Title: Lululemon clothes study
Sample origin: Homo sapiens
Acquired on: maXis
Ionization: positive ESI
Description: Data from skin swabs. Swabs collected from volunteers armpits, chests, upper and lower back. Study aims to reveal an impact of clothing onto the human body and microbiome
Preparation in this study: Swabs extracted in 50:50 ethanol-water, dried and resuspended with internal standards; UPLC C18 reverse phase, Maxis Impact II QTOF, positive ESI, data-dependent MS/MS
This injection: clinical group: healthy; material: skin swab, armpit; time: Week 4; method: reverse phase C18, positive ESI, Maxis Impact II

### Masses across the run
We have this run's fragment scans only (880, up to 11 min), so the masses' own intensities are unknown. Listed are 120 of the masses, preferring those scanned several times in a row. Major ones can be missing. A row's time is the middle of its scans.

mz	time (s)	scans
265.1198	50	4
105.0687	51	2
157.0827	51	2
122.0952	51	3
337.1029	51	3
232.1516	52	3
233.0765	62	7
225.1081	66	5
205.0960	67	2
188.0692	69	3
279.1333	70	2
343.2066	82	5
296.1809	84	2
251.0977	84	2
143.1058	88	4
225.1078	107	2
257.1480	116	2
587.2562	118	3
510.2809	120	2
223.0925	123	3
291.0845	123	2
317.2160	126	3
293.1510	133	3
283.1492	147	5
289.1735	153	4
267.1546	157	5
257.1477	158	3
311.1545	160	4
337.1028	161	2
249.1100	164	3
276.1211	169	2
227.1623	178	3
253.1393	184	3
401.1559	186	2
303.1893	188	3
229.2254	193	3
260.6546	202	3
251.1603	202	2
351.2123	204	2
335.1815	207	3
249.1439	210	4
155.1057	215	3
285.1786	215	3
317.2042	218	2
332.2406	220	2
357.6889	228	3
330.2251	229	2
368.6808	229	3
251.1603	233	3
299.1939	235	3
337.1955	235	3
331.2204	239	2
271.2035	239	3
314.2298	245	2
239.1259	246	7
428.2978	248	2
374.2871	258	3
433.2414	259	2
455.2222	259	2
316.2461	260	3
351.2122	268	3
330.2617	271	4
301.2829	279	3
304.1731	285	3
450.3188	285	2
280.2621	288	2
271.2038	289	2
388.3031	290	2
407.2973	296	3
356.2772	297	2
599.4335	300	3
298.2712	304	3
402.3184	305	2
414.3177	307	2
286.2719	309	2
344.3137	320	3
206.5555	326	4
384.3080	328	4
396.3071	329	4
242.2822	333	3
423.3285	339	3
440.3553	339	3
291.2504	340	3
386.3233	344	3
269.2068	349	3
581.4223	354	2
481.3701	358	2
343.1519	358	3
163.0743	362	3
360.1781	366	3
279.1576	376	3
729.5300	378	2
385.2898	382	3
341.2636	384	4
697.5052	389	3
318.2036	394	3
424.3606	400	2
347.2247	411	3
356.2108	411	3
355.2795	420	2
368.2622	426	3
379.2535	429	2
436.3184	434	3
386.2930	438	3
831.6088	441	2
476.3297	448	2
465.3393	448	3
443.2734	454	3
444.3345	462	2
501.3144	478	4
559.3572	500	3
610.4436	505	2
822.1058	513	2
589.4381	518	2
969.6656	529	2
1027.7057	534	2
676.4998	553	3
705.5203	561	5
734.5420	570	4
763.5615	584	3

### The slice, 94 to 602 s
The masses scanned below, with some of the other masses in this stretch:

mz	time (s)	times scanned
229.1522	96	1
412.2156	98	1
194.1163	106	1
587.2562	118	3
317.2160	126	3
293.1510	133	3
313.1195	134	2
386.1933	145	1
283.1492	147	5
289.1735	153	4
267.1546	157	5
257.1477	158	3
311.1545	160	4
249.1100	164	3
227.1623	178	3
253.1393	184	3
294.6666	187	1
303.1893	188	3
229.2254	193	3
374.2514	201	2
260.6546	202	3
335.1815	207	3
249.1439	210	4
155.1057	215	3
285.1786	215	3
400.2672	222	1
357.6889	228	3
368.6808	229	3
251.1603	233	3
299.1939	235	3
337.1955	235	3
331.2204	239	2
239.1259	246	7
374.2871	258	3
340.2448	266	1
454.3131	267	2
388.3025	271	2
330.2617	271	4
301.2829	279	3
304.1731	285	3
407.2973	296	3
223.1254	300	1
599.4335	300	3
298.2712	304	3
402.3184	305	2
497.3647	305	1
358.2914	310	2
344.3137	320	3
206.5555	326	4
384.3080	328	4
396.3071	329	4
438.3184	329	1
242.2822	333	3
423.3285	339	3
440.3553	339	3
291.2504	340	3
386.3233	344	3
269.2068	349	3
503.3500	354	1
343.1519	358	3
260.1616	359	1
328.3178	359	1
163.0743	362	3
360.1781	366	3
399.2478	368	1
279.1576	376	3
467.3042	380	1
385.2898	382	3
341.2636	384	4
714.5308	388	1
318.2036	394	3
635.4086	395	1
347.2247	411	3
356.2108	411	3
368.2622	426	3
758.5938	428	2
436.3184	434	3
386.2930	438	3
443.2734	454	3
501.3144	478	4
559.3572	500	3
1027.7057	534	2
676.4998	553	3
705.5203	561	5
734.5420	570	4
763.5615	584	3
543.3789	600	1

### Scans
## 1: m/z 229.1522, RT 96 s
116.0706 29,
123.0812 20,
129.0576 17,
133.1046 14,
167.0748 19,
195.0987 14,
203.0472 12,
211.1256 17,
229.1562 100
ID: Best ion formula, uncertain: C11H21N2O3+. A better scan would help confirm this.

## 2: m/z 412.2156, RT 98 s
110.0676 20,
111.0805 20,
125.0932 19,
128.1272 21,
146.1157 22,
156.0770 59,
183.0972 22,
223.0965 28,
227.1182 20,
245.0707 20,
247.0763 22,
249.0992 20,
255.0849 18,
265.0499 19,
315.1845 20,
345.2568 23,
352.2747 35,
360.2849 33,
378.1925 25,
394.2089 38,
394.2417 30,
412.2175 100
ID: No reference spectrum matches. No confident formula. Mass differences fit H2O to 394.2089.

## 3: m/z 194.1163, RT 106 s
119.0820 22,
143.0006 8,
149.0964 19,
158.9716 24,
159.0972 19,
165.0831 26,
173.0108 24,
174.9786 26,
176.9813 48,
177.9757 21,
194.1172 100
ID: Best ion formula, uncertain: C11H16NO2+. A better scan would help confirm this. Much of the strong signal is not assigned to this ion.

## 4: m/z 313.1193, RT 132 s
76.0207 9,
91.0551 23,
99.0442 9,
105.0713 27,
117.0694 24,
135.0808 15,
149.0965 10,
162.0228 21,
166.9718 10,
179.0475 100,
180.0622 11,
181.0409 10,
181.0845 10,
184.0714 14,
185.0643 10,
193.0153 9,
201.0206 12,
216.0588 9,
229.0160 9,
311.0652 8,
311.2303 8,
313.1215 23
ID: Likely formula C14H20N2O4S ([M+H]+, ion C14H21N2O4S+). Class: Carboxylic acids and derivatives. A better scan would help confirm this.
Assigned peaks:
  76.0207: C2H6NS+
  91.0551: C7H7+
  99.0442: C5H7O2+
  105.0713: C8H9+
  117.0694: C9H9+
  135.0808: C9H11O+
  149.0965: C10H13O+
  162.0228: C5H8NO3S+
  181.0845: C10H13O3+
  185.0643: C9H13O2S+
  201.0206: C8H9O4S+
  313.1215: C14H21N2O4S+ (precursor)

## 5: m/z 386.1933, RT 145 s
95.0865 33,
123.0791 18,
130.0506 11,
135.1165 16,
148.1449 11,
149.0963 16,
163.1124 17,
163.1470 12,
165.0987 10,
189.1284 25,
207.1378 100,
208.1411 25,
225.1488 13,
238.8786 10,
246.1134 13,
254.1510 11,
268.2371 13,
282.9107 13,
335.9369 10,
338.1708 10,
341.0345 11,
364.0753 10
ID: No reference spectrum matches. No confident formula. Mass differences fit C5H8O4 to 254.1510. Fragments with one fitting formula: 148.1449 C6H18N3O+, 95.0865 C7H11+.

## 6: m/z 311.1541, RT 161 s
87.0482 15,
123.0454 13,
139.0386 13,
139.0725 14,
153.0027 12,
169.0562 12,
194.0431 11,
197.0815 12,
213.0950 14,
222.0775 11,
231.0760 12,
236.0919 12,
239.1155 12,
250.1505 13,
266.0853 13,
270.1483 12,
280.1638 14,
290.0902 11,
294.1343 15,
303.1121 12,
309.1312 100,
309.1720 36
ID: Best ion formula, uncertain: C13H24N2NaO5+. This ion alone may not settle the call.

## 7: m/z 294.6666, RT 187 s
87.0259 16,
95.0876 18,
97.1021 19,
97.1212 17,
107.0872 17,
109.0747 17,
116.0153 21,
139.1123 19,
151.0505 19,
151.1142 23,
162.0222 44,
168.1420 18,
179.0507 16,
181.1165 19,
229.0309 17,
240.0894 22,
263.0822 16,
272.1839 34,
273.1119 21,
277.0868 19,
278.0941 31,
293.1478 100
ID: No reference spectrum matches. No confident formula.

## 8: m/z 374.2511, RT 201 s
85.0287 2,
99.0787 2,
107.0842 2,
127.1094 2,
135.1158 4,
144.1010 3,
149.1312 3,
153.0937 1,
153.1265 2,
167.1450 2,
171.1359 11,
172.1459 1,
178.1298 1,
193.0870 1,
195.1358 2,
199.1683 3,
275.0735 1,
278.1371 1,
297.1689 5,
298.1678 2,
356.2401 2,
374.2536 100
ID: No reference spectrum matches. No confident formula. Mass differences fit H2O to 356.2401. Fragments with one fitting formula: 167.1450 C11H19O+.

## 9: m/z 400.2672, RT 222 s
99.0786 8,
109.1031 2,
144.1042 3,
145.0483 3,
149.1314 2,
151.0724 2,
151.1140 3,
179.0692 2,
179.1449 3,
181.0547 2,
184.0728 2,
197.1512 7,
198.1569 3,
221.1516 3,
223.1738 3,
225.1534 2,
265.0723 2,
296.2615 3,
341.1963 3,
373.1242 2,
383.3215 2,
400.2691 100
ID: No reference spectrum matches. No confident formula. Mass differences fit C3H9N to 341.1963. Fragments with one fitting formula: 109.1031 C8H13+.

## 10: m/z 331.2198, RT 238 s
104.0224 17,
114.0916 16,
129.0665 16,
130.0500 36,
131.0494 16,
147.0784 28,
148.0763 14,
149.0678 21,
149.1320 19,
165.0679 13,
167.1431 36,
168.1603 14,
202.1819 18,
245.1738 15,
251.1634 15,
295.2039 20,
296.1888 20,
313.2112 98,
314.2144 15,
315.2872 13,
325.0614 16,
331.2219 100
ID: Likely formula C16H30N2O5 ([M+H]+, ion C16H31N2O5+). Class: Carboxylic acids and derivatives. A better scan would help confirm this.
Assigned peaks:
  114.0916: C6H12NO+
  129.0665: C5H9N2O2+
  130.0500: C5H8NO3+
  131.0494: C9H7O+
  148.0763: C9H10NO+
  149.1320: C11H17+
  165.0679: C8H9N2O2+
  167.1431: C11H19O+
  202.1819: C11H24NO2+
  245.1738: C13H25O4+
  251.1634: C15H23O3+
  295.2039: C16H27N2O3+
  296.1888: C16H26NO4+
  313.2112: C16H29N2O4+
  331.2219: C16H31N2O5+ (precursor)

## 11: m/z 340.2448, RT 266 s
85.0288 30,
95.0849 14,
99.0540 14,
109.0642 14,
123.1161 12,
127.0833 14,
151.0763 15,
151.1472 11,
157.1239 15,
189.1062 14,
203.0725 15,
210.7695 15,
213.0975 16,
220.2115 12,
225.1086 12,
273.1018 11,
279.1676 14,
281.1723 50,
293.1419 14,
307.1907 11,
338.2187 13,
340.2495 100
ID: Best ion formula, uncertain: C19H34NO4+. A better scan would help confirm this.

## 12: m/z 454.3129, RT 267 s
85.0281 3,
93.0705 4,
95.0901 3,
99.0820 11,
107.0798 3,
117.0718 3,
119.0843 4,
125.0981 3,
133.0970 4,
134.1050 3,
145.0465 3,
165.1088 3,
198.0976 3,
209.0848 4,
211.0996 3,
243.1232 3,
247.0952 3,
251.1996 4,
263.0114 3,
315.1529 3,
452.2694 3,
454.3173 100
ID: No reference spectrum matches. No confident formula. Fragments with one fitting formula: 125.0981 C8H13O+, 107.0798 C3H11N2O2+, 93.0705 C7H9+.

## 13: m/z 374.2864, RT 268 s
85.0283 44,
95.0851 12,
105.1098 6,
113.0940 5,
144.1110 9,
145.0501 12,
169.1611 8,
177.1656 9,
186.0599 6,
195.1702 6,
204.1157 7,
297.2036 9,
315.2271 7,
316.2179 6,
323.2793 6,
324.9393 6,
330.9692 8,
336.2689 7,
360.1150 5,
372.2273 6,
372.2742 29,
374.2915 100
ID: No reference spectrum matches. Formula candidates: C20H40NO5+ 0.14.

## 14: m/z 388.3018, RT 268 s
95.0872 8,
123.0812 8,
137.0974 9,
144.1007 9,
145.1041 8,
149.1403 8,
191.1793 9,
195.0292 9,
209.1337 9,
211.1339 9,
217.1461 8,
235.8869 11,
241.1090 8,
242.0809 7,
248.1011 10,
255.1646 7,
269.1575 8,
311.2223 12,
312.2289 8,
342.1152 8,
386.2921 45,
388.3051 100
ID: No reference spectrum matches. Formula candidates: C21H42NO5+ 0.11. Fragments with one fitting formula: 149.1403 C5H17N4O+, 95.0872 C7H11+.

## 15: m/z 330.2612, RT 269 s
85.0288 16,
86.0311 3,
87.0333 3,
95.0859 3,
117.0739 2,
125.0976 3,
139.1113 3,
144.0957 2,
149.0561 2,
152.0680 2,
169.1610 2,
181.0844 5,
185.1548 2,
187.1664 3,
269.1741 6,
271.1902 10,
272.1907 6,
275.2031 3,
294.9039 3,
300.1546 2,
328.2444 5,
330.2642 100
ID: Best ion formula, uncertain: C18H36NO4+. A better scan would help confirm this.

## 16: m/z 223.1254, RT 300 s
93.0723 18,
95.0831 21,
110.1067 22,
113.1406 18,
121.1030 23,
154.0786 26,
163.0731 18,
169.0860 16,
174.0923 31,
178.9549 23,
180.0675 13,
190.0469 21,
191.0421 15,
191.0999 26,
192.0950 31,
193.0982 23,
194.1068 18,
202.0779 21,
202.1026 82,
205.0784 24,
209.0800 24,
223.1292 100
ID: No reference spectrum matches. No confident formula. Mass differences fit CH4O to 191.0999. Fragments with one fitting formula: 121.1030 C9H13+.

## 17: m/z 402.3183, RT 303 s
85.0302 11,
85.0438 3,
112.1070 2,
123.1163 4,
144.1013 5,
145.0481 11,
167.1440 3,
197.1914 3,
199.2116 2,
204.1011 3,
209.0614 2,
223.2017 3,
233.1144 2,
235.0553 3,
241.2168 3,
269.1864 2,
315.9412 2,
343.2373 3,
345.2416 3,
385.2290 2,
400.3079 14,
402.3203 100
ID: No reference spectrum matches. No confident formula. Fragments with one fitting formula: 85.0302 C4H5O2+.

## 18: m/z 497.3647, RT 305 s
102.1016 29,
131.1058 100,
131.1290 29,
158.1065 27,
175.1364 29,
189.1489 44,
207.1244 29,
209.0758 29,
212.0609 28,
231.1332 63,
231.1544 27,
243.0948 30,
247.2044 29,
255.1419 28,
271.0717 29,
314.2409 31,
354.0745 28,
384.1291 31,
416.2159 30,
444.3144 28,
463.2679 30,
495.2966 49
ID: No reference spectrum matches. No confident formula. Fragments with one fitting formula: 131.1290 C5H15N4+, 102.1016 C4H12N3+.

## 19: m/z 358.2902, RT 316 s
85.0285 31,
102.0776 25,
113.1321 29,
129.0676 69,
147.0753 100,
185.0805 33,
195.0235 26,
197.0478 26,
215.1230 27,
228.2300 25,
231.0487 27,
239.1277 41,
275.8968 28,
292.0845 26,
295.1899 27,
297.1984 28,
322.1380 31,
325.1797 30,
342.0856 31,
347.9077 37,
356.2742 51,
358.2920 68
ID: Best ion formula, uncertain: C20H40NO4+. A better scan would help confirm this. Much of the strong signal is not assigned to this ion.

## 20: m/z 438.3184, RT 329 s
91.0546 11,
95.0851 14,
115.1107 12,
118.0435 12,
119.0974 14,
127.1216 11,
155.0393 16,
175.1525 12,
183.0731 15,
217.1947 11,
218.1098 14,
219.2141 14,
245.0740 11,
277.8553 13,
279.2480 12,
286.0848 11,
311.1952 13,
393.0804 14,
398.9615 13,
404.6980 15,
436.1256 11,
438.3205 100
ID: Best ion formula, uncertain: C25H44NO5+. A better scan would help confirm this. Much of the strong signal is not assigned to this ion.

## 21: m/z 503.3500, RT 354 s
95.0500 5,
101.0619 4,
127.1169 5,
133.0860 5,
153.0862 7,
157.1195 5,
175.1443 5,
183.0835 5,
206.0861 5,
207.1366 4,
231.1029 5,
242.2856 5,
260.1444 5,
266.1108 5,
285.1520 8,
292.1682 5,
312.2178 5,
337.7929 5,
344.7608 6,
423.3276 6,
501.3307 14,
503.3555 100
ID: Best ion formula, uncertain: C25H52NaO8+. This ion alone may not settle the call.

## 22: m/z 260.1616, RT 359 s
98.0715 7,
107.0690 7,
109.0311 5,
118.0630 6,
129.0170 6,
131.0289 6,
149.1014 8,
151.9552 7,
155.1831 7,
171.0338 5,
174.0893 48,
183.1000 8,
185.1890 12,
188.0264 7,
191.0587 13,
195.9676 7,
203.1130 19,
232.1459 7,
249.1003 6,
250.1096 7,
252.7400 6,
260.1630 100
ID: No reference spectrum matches. No confident formula. Fragments with one fitting formula: 107.0690 C4H11O3+.

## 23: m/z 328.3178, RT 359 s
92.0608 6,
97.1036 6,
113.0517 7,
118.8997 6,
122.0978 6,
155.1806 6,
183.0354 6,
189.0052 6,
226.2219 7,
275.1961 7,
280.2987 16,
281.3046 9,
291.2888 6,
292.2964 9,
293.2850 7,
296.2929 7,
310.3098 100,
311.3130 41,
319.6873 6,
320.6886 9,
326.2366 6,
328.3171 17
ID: Best ion formula, uncertain: C20H42NO2+.
Assigned peaks:
  122.0978: C8H12N+
  155.1806: C11H23+
  280.2987: C19H38N+
  293.2850: C20H37O+
  296.2929: C19H38NO+
  310.3098: C20H40NO+

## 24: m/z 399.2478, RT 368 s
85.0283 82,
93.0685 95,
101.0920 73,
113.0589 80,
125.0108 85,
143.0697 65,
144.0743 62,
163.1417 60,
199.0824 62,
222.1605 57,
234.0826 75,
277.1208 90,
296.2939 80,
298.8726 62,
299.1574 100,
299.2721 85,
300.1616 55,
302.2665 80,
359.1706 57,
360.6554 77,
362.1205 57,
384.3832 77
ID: Best ion formula, uncertain: C18H40O7P+. A better scan would help confirm this.

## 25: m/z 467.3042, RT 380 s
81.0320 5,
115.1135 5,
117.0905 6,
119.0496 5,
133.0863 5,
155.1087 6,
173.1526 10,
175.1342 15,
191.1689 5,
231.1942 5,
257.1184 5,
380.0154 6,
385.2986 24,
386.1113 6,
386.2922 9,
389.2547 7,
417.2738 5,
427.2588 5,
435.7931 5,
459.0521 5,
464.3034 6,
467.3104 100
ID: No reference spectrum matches. No confident formula. Mass differences fit C6H6 to 389.2547. Fragments with one fitting formula: 115.1135 C7H15O+.

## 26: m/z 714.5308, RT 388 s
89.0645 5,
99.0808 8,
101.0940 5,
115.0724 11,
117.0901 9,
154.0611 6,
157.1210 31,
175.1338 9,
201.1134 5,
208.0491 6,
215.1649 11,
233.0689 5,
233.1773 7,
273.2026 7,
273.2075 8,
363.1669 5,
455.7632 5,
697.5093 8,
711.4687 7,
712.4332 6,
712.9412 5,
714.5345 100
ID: Best ion formula, uncertain: C36H76NO12+. This ion alone may not settle the call.
Assigned peaks:
  99.0808: C6H11O+
  117.0901: C6H13O2+
  157.1210: C9H17O2+
  175.1338: C9H19O3+
  201.1134: C10H17O4+
  215.1649: C12H23O3+
  273.2075: C15H29O4+
  363.1669: C16H27O9+
  697.5093: C36H73O12+
  714.5345: C36H76NO12+ (precursor)

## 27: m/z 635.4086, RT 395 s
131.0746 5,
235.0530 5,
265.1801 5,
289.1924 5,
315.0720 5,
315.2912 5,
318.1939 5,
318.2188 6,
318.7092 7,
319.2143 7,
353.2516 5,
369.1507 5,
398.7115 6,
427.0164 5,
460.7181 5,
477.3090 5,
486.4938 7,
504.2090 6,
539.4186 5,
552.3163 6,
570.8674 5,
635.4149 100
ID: Best ion formula, uncertain: C31H64KO10+. This ion alone may not settle the call.

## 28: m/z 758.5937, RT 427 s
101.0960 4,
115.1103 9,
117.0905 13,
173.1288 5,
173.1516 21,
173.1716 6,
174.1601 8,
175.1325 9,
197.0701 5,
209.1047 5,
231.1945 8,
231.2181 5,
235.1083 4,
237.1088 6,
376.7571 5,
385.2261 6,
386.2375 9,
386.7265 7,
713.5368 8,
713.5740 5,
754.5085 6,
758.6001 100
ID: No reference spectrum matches. No confident formula. Mass differences fit CH3NO to 713.5740, C2H7N to 713.5368. Fragments with one fitting formula: 174.1601 C8H20N3O+.

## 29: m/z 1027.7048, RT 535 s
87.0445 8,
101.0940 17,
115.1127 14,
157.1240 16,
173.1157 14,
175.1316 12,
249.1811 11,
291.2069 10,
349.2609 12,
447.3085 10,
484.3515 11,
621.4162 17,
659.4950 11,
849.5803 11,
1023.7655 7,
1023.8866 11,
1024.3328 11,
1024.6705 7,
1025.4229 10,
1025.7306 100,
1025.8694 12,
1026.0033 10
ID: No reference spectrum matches. No confident formula. Fragments with one fitting formula: 157.1240 C9H17O2+, 87.0445 C4H7O2+.

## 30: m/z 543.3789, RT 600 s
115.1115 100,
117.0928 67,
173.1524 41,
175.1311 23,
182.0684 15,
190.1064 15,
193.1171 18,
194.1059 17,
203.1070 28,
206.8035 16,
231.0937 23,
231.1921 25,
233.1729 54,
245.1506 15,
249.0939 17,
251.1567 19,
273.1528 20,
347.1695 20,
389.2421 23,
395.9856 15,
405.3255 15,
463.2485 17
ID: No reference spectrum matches. Formula candidates: C32H51N2O5+ 0.09. Fragments with one fitting formula: 117.0928 C6H13O2+.

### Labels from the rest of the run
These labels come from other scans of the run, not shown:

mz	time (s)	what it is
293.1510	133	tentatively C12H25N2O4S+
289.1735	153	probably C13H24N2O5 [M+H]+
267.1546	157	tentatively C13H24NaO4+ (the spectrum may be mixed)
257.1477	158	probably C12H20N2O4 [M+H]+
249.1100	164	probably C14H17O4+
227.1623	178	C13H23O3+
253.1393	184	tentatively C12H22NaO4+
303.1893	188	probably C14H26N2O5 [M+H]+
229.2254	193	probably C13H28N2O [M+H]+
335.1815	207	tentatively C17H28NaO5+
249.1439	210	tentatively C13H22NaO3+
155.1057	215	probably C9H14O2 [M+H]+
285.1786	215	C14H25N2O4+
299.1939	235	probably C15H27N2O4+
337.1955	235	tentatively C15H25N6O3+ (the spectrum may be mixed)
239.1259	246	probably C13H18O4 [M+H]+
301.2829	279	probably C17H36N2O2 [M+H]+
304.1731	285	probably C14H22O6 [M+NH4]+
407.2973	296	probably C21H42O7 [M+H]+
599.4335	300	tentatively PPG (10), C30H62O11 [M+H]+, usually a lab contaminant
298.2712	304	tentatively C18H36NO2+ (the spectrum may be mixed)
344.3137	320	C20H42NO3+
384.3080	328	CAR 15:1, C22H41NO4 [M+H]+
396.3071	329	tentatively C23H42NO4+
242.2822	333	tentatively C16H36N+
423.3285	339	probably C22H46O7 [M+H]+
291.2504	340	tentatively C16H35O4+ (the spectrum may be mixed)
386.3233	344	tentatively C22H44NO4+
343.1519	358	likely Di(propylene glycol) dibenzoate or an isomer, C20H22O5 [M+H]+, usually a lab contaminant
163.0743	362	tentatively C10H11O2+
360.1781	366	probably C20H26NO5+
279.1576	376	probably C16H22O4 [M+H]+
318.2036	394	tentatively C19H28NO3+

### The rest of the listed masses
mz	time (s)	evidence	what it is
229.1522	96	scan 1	tentatively C11H21N2O3+
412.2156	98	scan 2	no label
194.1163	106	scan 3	tentatively C11H16NO2+ (the spectrum may be mixed)
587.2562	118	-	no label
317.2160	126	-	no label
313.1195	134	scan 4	probably C14H20N2O4S [M+H]+
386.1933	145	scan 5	no label
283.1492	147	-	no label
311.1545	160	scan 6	tentatively C13H24N2NaO5+
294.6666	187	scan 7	no label
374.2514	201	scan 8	no label
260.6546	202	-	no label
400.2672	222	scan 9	no label
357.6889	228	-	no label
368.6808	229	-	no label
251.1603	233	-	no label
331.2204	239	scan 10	probably C16H30N2O5 [M+H]+
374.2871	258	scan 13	no label
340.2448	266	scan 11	tentatively C19H34NO4+
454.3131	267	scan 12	no label
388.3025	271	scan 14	no label
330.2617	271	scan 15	tentatively C18H36NO4+
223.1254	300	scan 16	no label
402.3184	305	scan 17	no label
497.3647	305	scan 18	no label
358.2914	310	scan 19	tentatively C20H40NO4+ (the spectrum may be mixed)
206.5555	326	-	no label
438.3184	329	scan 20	tentatively C25H44NO5+ (the spectrum may be mixed)
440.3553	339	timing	probably [M+NH4]+ of the molecule that gives 423.3285 (C22H46O7)
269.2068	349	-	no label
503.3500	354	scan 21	tentatively C25H52NaO8+
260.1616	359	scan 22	no label
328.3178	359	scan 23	tentatively C20H42NO2+
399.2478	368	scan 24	tentatively C18H40O7P+
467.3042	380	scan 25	no label
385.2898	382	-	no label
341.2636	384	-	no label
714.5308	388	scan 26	tentatively C36H76NO12+
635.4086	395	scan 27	tentatively C31H64KO10+
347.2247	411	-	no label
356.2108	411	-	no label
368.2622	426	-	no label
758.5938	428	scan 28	no label
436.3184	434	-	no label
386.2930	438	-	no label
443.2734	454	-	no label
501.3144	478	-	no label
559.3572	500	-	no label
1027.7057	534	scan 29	no label
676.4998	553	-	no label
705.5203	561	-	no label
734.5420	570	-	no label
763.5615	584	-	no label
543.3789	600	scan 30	no label

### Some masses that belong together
- At 339 s, 2 masses probably come from one molecule, C22H46O7: 423.3285 [M+H]+ and 440.3553 [M+NH4]+.